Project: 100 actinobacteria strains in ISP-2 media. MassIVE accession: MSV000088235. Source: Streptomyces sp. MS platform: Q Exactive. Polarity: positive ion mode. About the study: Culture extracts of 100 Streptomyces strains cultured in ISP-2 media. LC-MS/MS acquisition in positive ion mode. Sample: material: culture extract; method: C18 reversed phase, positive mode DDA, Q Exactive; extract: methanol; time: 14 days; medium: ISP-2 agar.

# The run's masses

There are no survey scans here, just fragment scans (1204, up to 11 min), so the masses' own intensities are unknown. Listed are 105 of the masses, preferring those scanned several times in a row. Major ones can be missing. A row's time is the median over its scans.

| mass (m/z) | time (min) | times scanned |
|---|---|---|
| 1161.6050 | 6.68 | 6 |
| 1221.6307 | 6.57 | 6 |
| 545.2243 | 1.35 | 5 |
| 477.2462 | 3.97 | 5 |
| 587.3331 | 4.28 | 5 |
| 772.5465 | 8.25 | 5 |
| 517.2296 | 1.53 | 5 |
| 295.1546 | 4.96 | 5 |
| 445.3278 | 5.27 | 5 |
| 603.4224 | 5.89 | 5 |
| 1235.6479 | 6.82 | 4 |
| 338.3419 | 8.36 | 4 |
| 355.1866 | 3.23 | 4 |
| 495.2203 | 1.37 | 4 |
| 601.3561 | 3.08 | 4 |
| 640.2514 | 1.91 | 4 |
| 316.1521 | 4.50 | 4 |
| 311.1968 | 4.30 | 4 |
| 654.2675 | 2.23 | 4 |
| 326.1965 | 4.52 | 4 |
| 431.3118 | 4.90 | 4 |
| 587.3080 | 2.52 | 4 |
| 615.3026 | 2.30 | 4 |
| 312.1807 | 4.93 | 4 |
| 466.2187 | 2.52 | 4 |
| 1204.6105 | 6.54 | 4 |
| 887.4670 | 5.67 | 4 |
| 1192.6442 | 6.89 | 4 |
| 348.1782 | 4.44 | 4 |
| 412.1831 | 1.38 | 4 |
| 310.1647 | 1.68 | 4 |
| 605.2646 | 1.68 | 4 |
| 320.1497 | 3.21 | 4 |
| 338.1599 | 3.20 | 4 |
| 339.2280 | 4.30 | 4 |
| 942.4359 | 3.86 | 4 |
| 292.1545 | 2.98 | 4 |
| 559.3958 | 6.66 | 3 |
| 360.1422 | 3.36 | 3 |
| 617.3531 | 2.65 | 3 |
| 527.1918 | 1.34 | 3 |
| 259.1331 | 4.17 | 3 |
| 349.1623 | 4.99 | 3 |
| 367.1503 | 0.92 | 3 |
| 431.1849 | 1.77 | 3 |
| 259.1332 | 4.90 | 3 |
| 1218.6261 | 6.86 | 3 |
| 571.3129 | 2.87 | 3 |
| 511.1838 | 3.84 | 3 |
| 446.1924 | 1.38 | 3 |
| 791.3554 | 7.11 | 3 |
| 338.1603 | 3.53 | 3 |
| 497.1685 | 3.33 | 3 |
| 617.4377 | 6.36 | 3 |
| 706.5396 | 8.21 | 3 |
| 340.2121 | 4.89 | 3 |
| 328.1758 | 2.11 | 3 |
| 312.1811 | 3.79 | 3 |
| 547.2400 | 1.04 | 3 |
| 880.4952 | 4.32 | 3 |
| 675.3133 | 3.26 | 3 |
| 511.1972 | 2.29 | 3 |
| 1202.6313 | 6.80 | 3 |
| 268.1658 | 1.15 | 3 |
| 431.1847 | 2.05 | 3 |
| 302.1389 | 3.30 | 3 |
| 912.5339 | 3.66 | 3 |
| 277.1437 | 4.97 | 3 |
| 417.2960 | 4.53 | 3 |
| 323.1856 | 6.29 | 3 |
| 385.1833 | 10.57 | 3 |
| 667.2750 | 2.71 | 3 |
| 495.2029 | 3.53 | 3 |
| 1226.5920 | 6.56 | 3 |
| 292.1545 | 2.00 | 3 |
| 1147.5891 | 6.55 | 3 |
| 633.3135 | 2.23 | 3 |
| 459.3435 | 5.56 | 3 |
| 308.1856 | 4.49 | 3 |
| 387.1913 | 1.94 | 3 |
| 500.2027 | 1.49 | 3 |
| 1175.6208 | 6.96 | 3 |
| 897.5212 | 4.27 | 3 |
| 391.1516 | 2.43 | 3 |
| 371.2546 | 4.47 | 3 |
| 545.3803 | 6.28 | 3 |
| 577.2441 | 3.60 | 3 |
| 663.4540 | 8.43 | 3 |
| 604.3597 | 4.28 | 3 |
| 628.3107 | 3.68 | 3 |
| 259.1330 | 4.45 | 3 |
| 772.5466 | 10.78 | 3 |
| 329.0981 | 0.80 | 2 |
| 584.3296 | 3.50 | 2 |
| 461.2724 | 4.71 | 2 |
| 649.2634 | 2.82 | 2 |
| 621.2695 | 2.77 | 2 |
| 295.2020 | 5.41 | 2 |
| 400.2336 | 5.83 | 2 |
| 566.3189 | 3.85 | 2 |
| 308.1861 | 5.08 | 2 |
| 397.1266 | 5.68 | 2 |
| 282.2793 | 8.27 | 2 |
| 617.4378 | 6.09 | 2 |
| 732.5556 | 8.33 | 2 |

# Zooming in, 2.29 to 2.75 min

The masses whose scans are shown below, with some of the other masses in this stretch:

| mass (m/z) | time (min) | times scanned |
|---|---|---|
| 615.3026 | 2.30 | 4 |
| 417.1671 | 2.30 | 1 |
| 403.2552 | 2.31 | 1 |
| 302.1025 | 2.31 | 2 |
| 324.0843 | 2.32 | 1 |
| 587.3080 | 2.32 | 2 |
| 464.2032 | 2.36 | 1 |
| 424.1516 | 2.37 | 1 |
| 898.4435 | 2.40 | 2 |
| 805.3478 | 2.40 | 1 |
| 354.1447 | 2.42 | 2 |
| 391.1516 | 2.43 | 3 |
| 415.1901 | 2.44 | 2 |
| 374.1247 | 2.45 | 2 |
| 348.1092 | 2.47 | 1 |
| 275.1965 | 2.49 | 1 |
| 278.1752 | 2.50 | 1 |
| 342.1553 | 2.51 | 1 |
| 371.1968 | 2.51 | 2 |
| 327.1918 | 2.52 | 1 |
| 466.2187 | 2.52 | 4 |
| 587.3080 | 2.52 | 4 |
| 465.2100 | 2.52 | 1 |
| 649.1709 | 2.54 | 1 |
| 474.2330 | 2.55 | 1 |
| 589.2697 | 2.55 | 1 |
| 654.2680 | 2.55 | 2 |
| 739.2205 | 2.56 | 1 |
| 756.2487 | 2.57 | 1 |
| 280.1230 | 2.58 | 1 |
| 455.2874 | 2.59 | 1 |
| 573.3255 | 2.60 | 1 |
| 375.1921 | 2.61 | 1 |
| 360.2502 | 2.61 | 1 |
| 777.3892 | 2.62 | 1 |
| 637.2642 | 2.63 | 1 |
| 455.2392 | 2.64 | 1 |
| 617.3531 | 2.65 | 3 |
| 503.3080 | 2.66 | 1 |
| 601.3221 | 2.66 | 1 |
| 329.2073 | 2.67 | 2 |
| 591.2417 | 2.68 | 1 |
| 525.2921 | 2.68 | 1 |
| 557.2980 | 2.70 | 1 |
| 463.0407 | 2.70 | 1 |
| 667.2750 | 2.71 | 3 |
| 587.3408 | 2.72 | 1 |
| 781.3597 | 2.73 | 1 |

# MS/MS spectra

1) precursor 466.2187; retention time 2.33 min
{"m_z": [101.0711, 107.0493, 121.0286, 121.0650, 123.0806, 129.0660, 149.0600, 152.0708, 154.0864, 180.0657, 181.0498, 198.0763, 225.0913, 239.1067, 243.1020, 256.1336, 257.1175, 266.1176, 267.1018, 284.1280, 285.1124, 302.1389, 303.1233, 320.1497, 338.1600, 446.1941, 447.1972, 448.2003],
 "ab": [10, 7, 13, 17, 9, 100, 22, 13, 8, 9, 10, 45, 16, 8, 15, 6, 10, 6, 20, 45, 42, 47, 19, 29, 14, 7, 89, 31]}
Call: C22H32N3O8+; most likely C22H31N3O8 as [M+H]+. No structure assigned. (p = 0.80).
Assigned peaks: 338.1600: C17H24NO6+ | 320.1497: C17H22NO5+ | 303.1233: C17H19O5+ | 302.1389: C17H20NO4+ | 285.1124: C17H17O4+ | 284.1280: C17H18NO3+ | 257.1175: C16H17O3+ | 256.1336: C16H18NO2+ | 243.1020: C15H15O3+ | 239.1067: C16H15O2+ | 225.0913: C15H13O2+ | 198.0763: C9H12NO4+ | 181.0498: C9H9O4+ | 180.0657: C9H10NO3+ | 154.0864: C8H12NO2+ | 152.0708: C8H10NO2+ | 149.0600: C9H9O2+ | 129.0660: C5H9N2O2+ | 123.0806: C8H11O+ | 121.0650: C8H9O+ | 121.0286: C7H5O2+ | 107.0493: C7H7O+ | 101.0711: C4H9N2O+

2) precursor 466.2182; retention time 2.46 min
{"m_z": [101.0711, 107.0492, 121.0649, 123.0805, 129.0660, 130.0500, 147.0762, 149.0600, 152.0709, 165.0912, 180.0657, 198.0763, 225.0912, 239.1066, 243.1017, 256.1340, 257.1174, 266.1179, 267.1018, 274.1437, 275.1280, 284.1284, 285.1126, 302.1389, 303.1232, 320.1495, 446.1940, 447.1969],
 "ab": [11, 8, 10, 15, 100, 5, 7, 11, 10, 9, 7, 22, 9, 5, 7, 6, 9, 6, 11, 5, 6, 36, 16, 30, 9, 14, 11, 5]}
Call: C22H32N3O8+; most likely C22H31N3O8 as [M+H]+. No structure assigned. (p = 0.81).
Assigned peaks: 320.1495: C17H22NO5+ | 303.1232: C17H19O5+ | 302.1389: C17H20NO4+ | 285.1126: C17H17O4+ | 284.1284: C17H18NO3+ | 275.1280: C16H19O4+ | 274.1437: C16H20NO3+ | 257.1174: C16H17O3+ | 256.1340: C16H18NO2+ | 243.1017: C15H15O3+ | 239.1066: C16H15O2+ | 225.0912: C15H13O2+ | 198.0763: C9H12NO4+ | 180.0657: C9H10NO3+ | 165.0912: C10H13O2+ | 152.0709: C8H10NO2+ | 149.0600: C9H9O2+ | 147.0762: C5H11N2O3+ | 130.0500: C5H8NO3+ | 129.0660: C5H9N2O2+ | 123.0805: C8H11O+ | 121.0649: C8H9O+ | 107.0492: C7H7O+ | 101.0711: C4H9N2O+

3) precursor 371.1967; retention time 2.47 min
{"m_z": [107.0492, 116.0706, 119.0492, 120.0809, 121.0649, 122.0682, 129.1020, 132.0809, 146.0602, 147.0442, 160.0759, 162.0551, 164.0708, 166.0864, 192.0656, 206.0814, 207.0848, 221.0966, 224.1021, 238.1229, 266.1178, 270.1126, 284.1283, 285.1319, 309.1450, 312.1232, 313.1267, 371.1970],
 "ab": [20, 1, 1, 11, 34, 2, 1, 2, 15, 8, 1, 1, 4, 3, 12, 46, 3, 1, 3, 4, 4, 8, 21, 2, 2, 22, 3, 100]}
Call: C21H27N2O4+; most likely C21H27N2O4 as [M]+. No structure assigned. (p = 0.86). Class: Carboxylic acids and derivatives.
Possible structures for C21H27N2O4 [M]+ (probability): 0.22 C[N+](C)(C)C(Cc1ccc(O)cc1)C(=O)NC(Cc1ccccc1)C(=O)O (in silico) | 0.78 none of these
Assigned peaks: 371.1970: precursor | 312.1232: C18H18NO4+ (C3H9N lost) | 284.1283: C17H18NO3+ (C4H9NO lost) | 270.1126: C16H16NO3+ | 266.1178: C17H16NO2+ | 238.1229: C16H16NO+ | 206.0814: C11H12NO3+ | 192.0656: C10H10NO3+ | 166.0864: C9H12NO2+ | 164.0708: C9H10NO2+ | 147.0442: C9H7O2+ | 146.0602: C9H8NO+ | 132.0809: C9H10N+ | 121.0649: C8H9O+ | 120.0809: C8H10N+ | 107.0492: C7H7O+

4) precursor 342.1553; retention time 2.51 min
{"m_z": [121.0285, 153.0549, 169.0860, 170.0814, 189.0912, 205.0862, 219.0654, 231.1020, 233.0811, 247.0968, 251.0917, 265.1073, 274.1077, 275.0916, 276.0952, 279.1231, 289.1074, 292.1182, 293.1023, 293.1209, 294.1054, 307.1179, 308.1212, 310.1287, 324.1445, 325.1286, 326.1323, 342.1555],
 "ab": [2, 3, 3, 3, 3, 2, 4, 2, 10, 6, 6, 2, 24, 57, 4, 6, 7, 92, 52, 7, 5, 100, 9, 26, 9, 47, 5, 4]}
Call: The ion is C16H24NO7+. (p = 0.99).
Assigned peaks: 342.1555: precursor | 325.1286: C16H21O7+ (NH3 lost) | 324.1445: C16H22NO6+ (H2O lost) | 310.1287: C15H20NO6+ (CH4O lost) | 307.1179: C16H19O6+ (H2O + NH3 lost) | 293.1023: C15H17O6+ | 292.1182: C15H18NO5+ | 289.1074: C16H17O5+ (2 H2O + NH3 lost) | 279.1231: C15H19O5+ (CH5NO2 lost) | 275.0916: C15H15O5+ | 274.1077: C15H16NO4+ | 251.0917: C13H15O5+ (C3H9NO2 lost) | 247.0968: C14H15O4+ | 233.0811: C13H13O4+

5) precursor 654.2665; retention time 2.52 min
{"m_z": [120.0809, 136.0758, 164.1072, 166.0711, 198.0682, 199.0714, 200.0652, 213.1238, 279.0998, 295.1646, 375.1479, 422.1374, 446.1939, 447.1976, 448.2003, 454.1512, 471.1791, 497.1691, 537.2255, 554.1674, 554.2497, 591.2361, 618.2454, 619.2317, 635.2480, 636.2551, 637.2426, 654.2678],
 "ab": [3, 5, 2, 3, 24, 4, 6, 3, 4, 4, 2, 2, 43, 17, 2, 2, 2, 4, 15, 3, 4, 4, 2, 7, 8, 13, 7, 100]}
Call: Mass differences fit NH3 to 637.2426, H2O to 636.2551, H2O + NH3 to 619.2317. Low-mass fragments fit 136.0758 C8H10NO+, 120.0809 C8H10N+. Tentative formulas, best first: C33H40N3O11+, score 0.38; C34H44N3O6S2+, score 0.09.

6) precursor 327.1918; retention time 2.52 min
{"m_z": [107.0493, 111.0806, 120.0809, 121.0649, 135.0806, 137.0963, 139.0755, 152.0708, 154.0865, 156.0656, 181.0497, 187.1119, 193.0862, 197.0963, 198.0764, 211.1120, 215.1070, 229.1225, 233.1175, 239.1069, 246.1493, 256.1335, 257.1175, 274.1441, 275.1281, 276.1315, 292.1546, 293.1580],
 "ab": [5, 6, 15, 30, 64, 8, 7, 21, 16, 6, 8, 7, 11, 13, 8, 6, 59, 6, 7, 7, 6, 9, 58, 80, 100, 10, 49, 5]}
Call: C16H27N2O5+; most likely C16H23NO5 as [M+NH4]+. No structure assigned. (p = 0.99).
Assigned peaks: 292.1546: C16H22NO4+ (H2O + NH3 lost) | 274.1441: C16H20NO3+ (2 H2O + NH3 lost) | 256.1335: C16H18NO2+ | 246.1493: C15H20NO2+ | 233.1175: C14H17O3+ | 229.1225: C15H17O2+ | 215.1070: C14H15O2+ | 211.1120: C15H15O+ | 198.0764: C9H12NO4+ | 197.0963: C14H13O+ | 193.0862: C11H13O3+ | 187.1119: C13H15O+ | 181.0497: C9H9O4+ | 156.0656: C7H10NO3+ | 154.0865: C8H12NO2+ | 152.0708: C8H10NO2+ | 139.0755: C8H11O2+ | 137.0963: C9H13O+ | 135.0806: C9H11O+ | 121.0649: C8H9O+ | 120.0809: C8H10N+ | 111.0806: C7H11O+ | 107.0493: C7H7O+

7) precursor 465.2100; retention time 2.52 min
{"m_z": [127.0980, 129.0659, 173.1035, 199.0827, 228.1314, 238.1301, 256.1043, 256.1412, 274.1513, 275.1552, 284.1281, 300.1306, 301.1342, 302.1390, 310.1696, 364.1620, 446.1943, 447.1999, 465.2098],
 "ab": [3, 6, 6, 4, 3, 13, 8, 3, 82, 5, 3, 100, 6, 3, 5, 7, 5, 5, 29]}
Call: Low-mass fragments fit 129.0659 C5H9N2O2+. Tentative formulas, best first: C20H29N6O7+, score 0.09.

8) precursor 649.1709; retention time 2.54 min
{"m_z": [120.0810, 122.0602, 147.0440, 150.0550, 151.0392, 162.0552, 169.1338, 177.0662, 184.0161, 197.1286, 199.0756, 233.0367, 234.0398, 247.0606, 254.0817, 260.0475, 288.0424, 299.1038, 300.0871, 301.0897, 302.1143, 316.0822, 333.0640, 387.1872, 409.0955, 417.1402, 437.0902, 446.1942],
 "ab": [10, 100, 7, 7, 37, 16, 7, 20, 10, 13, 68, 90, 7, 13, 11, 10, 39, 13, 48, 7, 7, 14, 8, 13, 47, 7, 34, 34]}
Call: Low-mass fragments fit 122.0602 C7H8NO+, 120.0810 C8H10N+. Tentative formulas, best first: C25H33N2O18+, score 0.10.

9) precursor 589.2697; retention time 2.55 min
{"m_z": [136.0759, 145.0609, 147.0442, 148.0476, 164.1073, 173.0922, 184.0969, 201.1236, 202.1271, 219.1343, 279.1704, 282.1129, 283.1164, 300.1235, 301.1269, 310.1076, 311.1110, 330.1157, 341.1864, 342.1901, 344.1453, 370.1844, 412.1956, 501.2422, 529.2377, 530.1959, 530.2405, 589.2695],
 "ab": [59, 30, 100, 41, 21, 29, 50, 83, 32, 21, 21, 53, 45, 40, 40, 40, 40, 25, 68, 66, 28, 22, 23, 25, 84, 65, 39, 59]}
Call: Mass differences fit C3H9N to 530.1959. Low-mass fragments fit 173.0922 C7H13N2O3+, 164.1073 C10H14NO+, 145.0609 C5H9N2O3+, 136.0759 C8H10NO+.

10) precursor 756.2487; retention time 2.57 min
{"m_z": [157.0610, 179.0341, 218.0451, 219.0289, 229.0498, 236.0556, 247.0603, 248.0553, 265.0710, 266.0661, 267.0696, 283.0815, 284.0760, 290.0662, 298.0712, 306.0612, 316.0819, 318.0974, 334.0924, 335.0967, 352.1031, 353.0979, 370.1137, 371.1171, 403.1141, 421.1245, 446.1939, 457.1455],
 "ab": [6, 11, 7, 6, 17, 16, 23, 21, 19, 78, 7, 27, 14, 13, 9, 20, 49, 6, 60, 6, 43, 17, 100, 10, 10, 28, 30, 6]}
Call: Low-mass fragments fit 157.0610 C6H9N2O3+. Tentative formulas, best first: C37H42NO16+, score 0.38.

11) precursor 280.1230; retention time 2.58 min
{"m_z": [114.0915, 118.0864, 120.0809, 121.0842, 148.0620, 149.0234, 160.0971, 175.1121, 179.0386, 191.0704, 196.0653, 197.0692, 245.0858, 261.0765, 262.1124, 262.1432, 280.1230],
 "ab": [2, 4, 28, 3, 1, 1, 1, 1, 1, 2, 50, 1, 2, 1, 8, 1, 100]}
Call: C12H18N5OS+; most likely C12H17N5OS as [M+H]+. No structure assigned. (p = 0.90).
Possible structures for C12H17N5OS [M+H]+ (probability): 0.41 CSc1nc(NCC=C(C)CO)c2c(ncn2C)n1 | 0.06 CSc1nc(N(C)CC=C(C)CO)c2[nH]cnc2n1 (in silico) | 0.53 none of these
Assigned peaks: 280.1230: precursor | 262.1124: C12H16N5S+ (H2O lost) | 245.0858: C12H13N4S+ (H2O + NH3 lost) | 196.0653: C7H10N5S+ (C5H8O lost) | 120.0809: C8H10N+ | 114.0915: C6H12NO+

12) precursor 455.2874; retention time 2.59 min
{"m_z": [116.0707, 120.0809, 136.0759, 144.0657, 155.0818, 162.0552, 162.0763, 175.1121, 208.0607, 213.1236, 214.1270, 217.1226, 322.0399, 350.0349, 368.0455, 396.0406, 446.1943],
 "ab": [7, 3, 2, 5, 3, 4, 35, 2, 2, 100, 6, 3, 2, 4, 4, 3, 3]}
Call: Low-mass fragments fit 144.0657 C6H10NO3+, 116.0707 C5H10NO2+.

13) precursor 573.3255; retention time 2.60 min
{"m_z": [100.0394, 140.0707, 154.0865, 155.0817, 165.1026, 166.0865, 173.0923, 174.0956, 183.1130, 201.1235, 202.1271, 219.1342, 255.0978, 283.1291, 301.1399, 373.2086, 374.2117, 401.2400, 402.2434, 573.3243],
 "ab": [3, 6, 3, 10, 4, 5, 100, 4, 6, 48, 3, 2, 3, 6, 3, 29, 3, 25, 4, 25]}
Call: C25H45N6O9+; most likely C25H44N6O9 as [M+H]+. No structure assigned. (p = 0.99). Class: Macrolactams.
Possible structures for C25H44N6O9 [M+H]+ (probability): 0.18 O=C1CCC(=O)N(O)CCCCCNC(=O)CCC(=O)N(O)CCCCNC(=O)CCC(=O)N(O)CCCCN1 | 0.07 O=C1CCC(=O)N(O)CCCCCNC(=O)CCC(=O)N(O)CCCNC(=O)CCC(=O)N(O)CCCCCN1 (in silico) | 0.75 none of these
Assigned peaks: 573.3243: precursor | 401.2400: C18H33N4O6+ | 373.2086: C16H29N4O6+ | 201.1235: C9H17N2O3+ | 183.1130: C9H15N2O2+ | 173.0923: C7H13N2O3+ | 166.0865: C9H12NO2+ | 155.0817: C7H11N2O2+ | 140.0707: C7H10NO2+

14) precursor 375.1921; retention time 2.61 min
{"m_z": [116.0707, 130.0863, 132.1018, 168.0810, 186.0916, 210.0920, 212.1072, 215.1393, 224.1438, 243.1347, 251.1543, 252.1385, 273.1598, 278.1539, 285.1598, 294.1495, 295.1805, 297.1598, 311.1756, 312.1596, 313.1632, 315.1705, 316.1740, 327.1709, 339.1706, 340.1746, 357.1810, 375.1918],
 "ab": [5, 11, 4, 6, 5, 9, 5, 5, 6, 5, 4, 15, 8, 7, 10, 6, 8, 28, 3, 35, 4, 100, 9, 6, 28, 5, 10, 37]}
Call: C20H27N2O5+; most likely C20H26N2O5 as [M+H]+. No structure assigned. (p = 0.85).
Assigned peaks: 375.1918: precursor | 357.1810: C20H25N2O4+ (H2O lost) | 339.1706: C20H23N2O3+ (2 H2O lost) | 327.1709: C19H23N2O3+ (CH4O2 lost) | 315.1705: C18H23N2O3+ (C2H4O2 lost) | 312.1596: C19H22NO3+ (CH5NO2 lost) | 297.1598: C18H21N2O2+ (C2H6O3 lost) | 295.1805: C19H23N2O+ (CH4O4 lost) | 294.1495: C19H20NO2+ | 285.1598: C17H21N2O2+ (C3H6O3 lost) | 278.1539: C19H20NO+ | 273.1598: C16H21N2O2+ | 252.1385: C17H18NO+ | 251.1543: C17H19N2+ | 243.1347: C11H19N2O4+ | 224.1438: C16H18N+ | 215.1393: C10H19N2O3+ | 212.1072: C14H14NO+ | 210.0920: C14H12NO+ | 186.0916: C12H12NO+ | 168.0810: C12H10N+ | 130.0863: C6H12NO2+ | 116.0707: C5H10NO2+

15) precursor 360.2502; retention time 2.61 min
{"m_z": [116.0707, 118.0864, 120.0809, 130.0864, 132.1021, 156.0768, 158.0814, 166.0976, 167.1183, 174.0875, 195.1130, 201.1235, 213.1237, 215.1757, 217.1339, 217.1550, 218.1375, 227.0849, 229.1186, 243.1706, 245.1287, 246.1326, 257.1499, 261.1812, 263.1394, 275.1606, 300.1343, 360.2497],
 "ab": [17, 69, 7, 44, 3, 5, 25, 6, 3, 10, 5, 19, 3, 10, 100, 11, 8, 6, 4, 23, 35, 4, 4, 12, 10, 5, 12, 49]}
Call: C17H34N3O5+; most likely C17H33N3O5 as [M+H]+. No structure assigned. (p = 0.97).
Assigned peaks: 360.2497: precursor | 275.1606: C12H23N2O5+ (C5H11N lost) | 261.1812: C12H25N2O4+ (C5H9NO lost) | 243.1706: C12H23N2O3+ | 217.1550: C10H21N2O3+ | 215.1757: C11H23N2O2+ | 201.1235: C9H17N2O3+ | 195.1130: C10H15N2O2+ | 174.0875: C6H12N3O3+ | 166.0976: C8H12N3O+ | 158.0814: C7H12NO3+ | 156.0768: C6H10N3O2+ | 130.0864: C6H12NO2+ | 120.0809: C8H10N+ | 118.0864: C5H12NO2+ | 116.0707: C5H10NO2+

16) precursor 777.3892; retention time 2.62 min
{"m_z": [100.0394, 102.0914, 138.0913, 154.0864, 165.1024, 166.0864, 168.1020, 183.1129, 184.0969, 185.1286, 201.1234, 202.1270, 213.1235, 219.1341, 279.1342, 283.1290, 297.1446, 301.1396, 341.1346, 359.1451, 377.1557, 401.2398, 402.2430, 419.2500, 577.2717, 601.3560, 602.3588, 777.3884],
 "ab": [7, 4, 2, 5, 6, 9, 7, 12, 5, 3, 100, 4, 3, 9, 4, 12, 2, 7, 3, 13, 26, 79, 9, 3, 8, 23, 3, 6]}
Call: Tentative composition C34H53N10O11+. This ion alone may not settle the call. (p = 0.60).
Assigned peaks: 777.3884: precursor | 219.1341: C9H19N2O4+ | 201.1234: C9H17N2O3+ | 184.0969: C9H14NO3+ | 183.1129: C9H15N2O2+ | 168.1020: C9H14NO2+ | 166.0864: C9H12NO2+ | 165.1024: C9H13N2O+ | 154.0864: C8H12NO2+ | 102.0914: C5H12NO+ | 100.0394: C4H6NO2+

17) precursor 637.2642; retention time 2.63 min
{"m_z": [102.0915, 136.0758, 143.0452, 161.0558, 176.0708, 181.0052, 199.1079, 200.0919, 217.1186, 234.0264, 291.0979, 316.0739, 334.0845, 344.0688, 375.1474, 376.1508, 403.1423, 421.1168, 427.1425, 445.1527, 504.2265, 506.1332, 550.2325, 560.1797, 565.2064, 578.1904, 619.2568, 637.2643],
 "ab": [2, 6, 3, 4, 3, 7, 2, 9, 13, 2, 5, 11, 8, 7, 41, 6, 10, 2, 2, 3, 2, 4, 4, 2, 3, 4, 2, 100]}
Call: Mass differences fit C3H9N to 578.1904. Low-mass fragments fit 143.0452 C5H7N2O3+, 136.0758 C8H10NO+, 102.0915 C5H12NO+. Tentative formulas, best first: C29H42N4O10P+, score 0.24.

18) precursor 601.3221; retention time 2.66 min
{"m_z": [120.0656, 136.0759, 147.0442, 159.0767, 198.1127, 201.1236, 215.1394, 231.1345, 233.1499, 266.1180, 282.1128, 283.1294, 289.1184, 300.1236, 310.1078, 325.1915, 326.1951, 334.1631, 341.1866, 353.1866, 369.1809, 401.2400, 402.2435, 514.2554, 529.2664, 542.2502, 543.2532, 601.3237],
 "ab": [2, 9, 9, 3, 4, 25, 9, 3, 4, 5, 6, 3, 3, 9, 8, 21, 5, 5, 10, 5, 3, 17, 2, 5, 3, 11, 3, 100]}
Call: Mass differences fit C3H9N to 542.2502. Low-mass fragments fit 159.0767 C6H11N2O3+, 136.0759 C8H10NO+, 120.0656 C4H10NO3+.

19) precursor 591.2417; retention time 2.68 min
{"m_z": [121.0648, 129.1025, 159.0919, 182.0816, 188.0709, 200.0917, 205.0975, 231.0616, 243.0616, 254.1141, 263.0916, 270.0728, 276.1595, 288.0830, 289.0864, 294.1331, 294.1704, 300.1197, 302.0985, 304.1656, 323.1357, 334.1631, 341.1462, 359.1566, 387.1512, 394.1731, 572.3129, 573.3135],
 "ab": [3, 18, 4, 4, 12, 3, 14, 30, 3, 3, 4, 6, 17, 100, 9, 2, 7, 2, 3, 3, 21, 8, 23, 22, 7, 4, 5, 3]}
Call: Tentative composition C26H35N6O10+. (p = 0.57).
Assigned peaks: 387.1512: C15H23N4O8+ | 359.1566: C14H23N4O7+ | 288.0830: C10H14N3O7+ | 276.1595: C16H22NO3+ | 270.0728: C10H12N3O6+ | 205.0975: C11H13N2O2+ | 188.0709: C11H10NO2+ | 182.0816: C9H12NO3+ | 129.1025: C6H13N2O+

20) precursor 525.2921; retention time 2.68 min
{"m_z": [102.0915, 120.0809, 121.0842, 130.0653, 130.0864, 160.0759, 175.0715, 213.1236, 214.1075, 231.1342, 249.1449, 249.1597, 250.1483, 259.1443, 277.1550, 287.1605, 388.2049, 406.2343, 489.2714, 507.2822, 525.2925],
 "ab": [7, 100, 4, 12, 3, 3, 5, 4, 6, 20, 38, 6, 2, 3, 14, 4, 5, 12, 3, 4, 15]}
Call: C25H41N4O8+; most likely C25H40N4O8 as [M+H]+. No structure assigned. (p = 1.00).
Assigned peaks: 525.2925: precursor | 507.2822: C25H39N4O7+ (H2O lost) | 406.2343: C21H32N3O5+ | 277.1550: C15H21N2O3+ | 249.1597: C14H21N2O2+ | 249.1449: C10H21N2O5+ | 231.1342: C10H19N2O4+ | 214.1075: C10H16NO4+ | 175.0715: C6H11N2O4+ | 130.0653: C9H8N+ | 120.0809: C8H10N+ | 102.0915: C5H12NO+

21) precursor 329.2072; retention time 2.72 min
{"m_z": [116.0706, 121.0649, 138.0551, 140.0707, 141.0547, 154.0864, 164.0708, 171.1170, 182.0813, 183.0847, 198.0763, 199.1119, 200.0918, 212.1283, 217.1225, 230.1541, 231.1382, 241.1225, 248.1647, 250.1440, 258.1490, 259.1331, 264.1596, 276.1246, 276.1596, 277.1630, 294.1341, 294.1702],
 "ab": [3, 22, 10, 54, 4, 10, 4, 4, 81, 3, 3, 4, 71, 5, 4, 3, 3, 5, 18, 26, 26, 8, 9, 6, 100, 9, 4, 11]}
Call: C16H29N2O5+; most likely C16H25NO5 as [M+NH4]+. No structure assigned. (p = 0.96).
Assigned peaks: 294.1702: C16H24NO4+ (H2O + NH3 lost) | 276.1596: C16H22NO3+ (2 H2O + NH3 lost) | 264.1596: C15H22NO3+ | 258.1490: C16H20NO2+ | 250.1440: C14H20NO3+ | 248.1647: C15H22NO2+ | 212.1283: C11H18NO3+ | 200.0918: C9H14NO4+ | 199.1119: C14H15O+ | 182.0813: C9H12NO3+ | 154.0864: C8H12NO2+ | 140.0707: C7H10NO2+ | 138.0551: C7H8NO2+ | 121.0649: C8H9O+

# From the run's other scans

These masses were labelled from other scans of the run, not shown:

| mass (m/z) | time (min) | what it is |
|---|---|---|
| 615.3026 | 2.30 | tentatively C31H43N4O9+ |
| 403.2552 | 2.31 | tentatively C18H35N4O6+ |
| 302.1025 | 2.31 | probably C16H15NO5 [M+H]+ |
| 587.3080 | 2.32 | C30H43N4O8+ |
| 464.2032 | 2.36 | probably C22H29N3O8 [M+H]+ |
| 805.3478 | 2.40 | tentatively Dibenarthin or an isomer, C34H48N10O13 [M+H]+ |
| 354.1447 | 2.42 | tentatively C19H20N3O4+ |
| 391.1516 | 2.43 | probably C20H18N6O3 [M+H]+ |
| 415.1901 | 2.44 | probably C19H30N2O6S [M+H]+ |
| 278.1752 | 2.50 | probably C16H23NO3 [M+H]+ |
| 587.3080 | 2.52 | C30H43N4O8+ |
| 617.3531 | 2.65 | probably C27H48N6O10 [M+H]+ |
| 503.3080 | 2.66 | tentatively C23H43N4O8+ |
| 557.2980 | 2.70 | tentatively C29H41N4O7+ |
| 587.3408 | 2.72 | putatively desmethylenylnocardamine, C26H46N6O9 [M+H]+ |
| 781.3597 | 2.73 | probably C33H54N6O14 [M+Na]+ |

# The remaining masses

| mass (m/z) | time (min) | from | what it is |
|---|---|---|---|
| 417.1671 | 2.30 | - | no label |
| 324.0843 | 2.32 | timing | probably [M+Na]+ of the molecule that gives 302.1025 (C16H15NO5) |
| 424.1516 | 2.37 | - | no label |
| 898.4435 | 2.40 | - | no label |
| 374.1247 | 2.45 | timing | probably [M+H-NH3]+ of the molecule that gives 391.1516 (C20H18N6O3) |
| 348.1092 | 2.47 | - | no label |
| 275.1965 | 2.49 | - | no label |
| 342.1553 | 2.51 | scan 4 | C16H24NO7+ |
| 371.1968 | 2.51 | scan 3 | probably C21H27N2O4 [M]+ |
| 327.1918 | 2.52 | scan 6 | probably C16H23NO5 [M+NH4]+ |
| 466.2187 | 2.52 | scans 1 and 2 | probably C22H31N3O8 [M+H]+ |
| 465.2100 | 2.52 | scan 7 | no label |
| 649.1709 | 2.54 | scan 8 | no label |
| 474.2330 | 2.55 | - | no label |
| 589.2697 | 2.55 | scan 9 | no label |
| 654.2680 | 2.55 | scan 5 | no label |
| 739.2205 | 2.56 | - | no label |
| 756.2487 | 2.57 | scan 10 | no label |
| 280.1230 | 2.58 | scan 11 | probably C12H17N5OS [M+H]+ |
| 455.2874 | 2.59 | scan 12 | no label |
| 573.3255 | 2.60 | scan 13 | probably C25H44N6O9 [M+H]+ |
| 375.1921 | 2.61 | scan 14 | probably C20H26N2O5 [M+H]+ |
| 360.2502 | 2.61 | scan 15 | probably C17H33N3O5 [M+H]+ |
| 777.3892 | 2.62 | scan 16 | tentatively C34H53N10O11+ |
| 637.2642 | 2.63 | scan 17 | no label |
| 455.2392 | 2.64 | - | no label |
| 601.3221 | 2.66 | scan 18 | no label |
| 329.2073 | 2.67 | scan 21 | probably C16H25NO5 [M+NH4]+ |
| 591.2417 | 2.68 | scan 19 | tentatively C26H35N6O10+ |
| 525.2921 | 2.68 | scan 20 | probably C25H40N4O8 [M+H]+ |
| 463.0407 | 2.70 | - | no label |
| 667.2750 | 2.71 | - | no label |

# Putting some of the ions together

- At 2.31 min, 2 masses probably come from one molecule, C16H15NO5: 302.1025 [M+H]+ and 324.0843 [M+Na]+.
- At 2.43 min, 2 masses probably come from one molecule, C20H18N6O3: 391.1516 [M+H]+ and 374.1247 [M+H-NH3]+.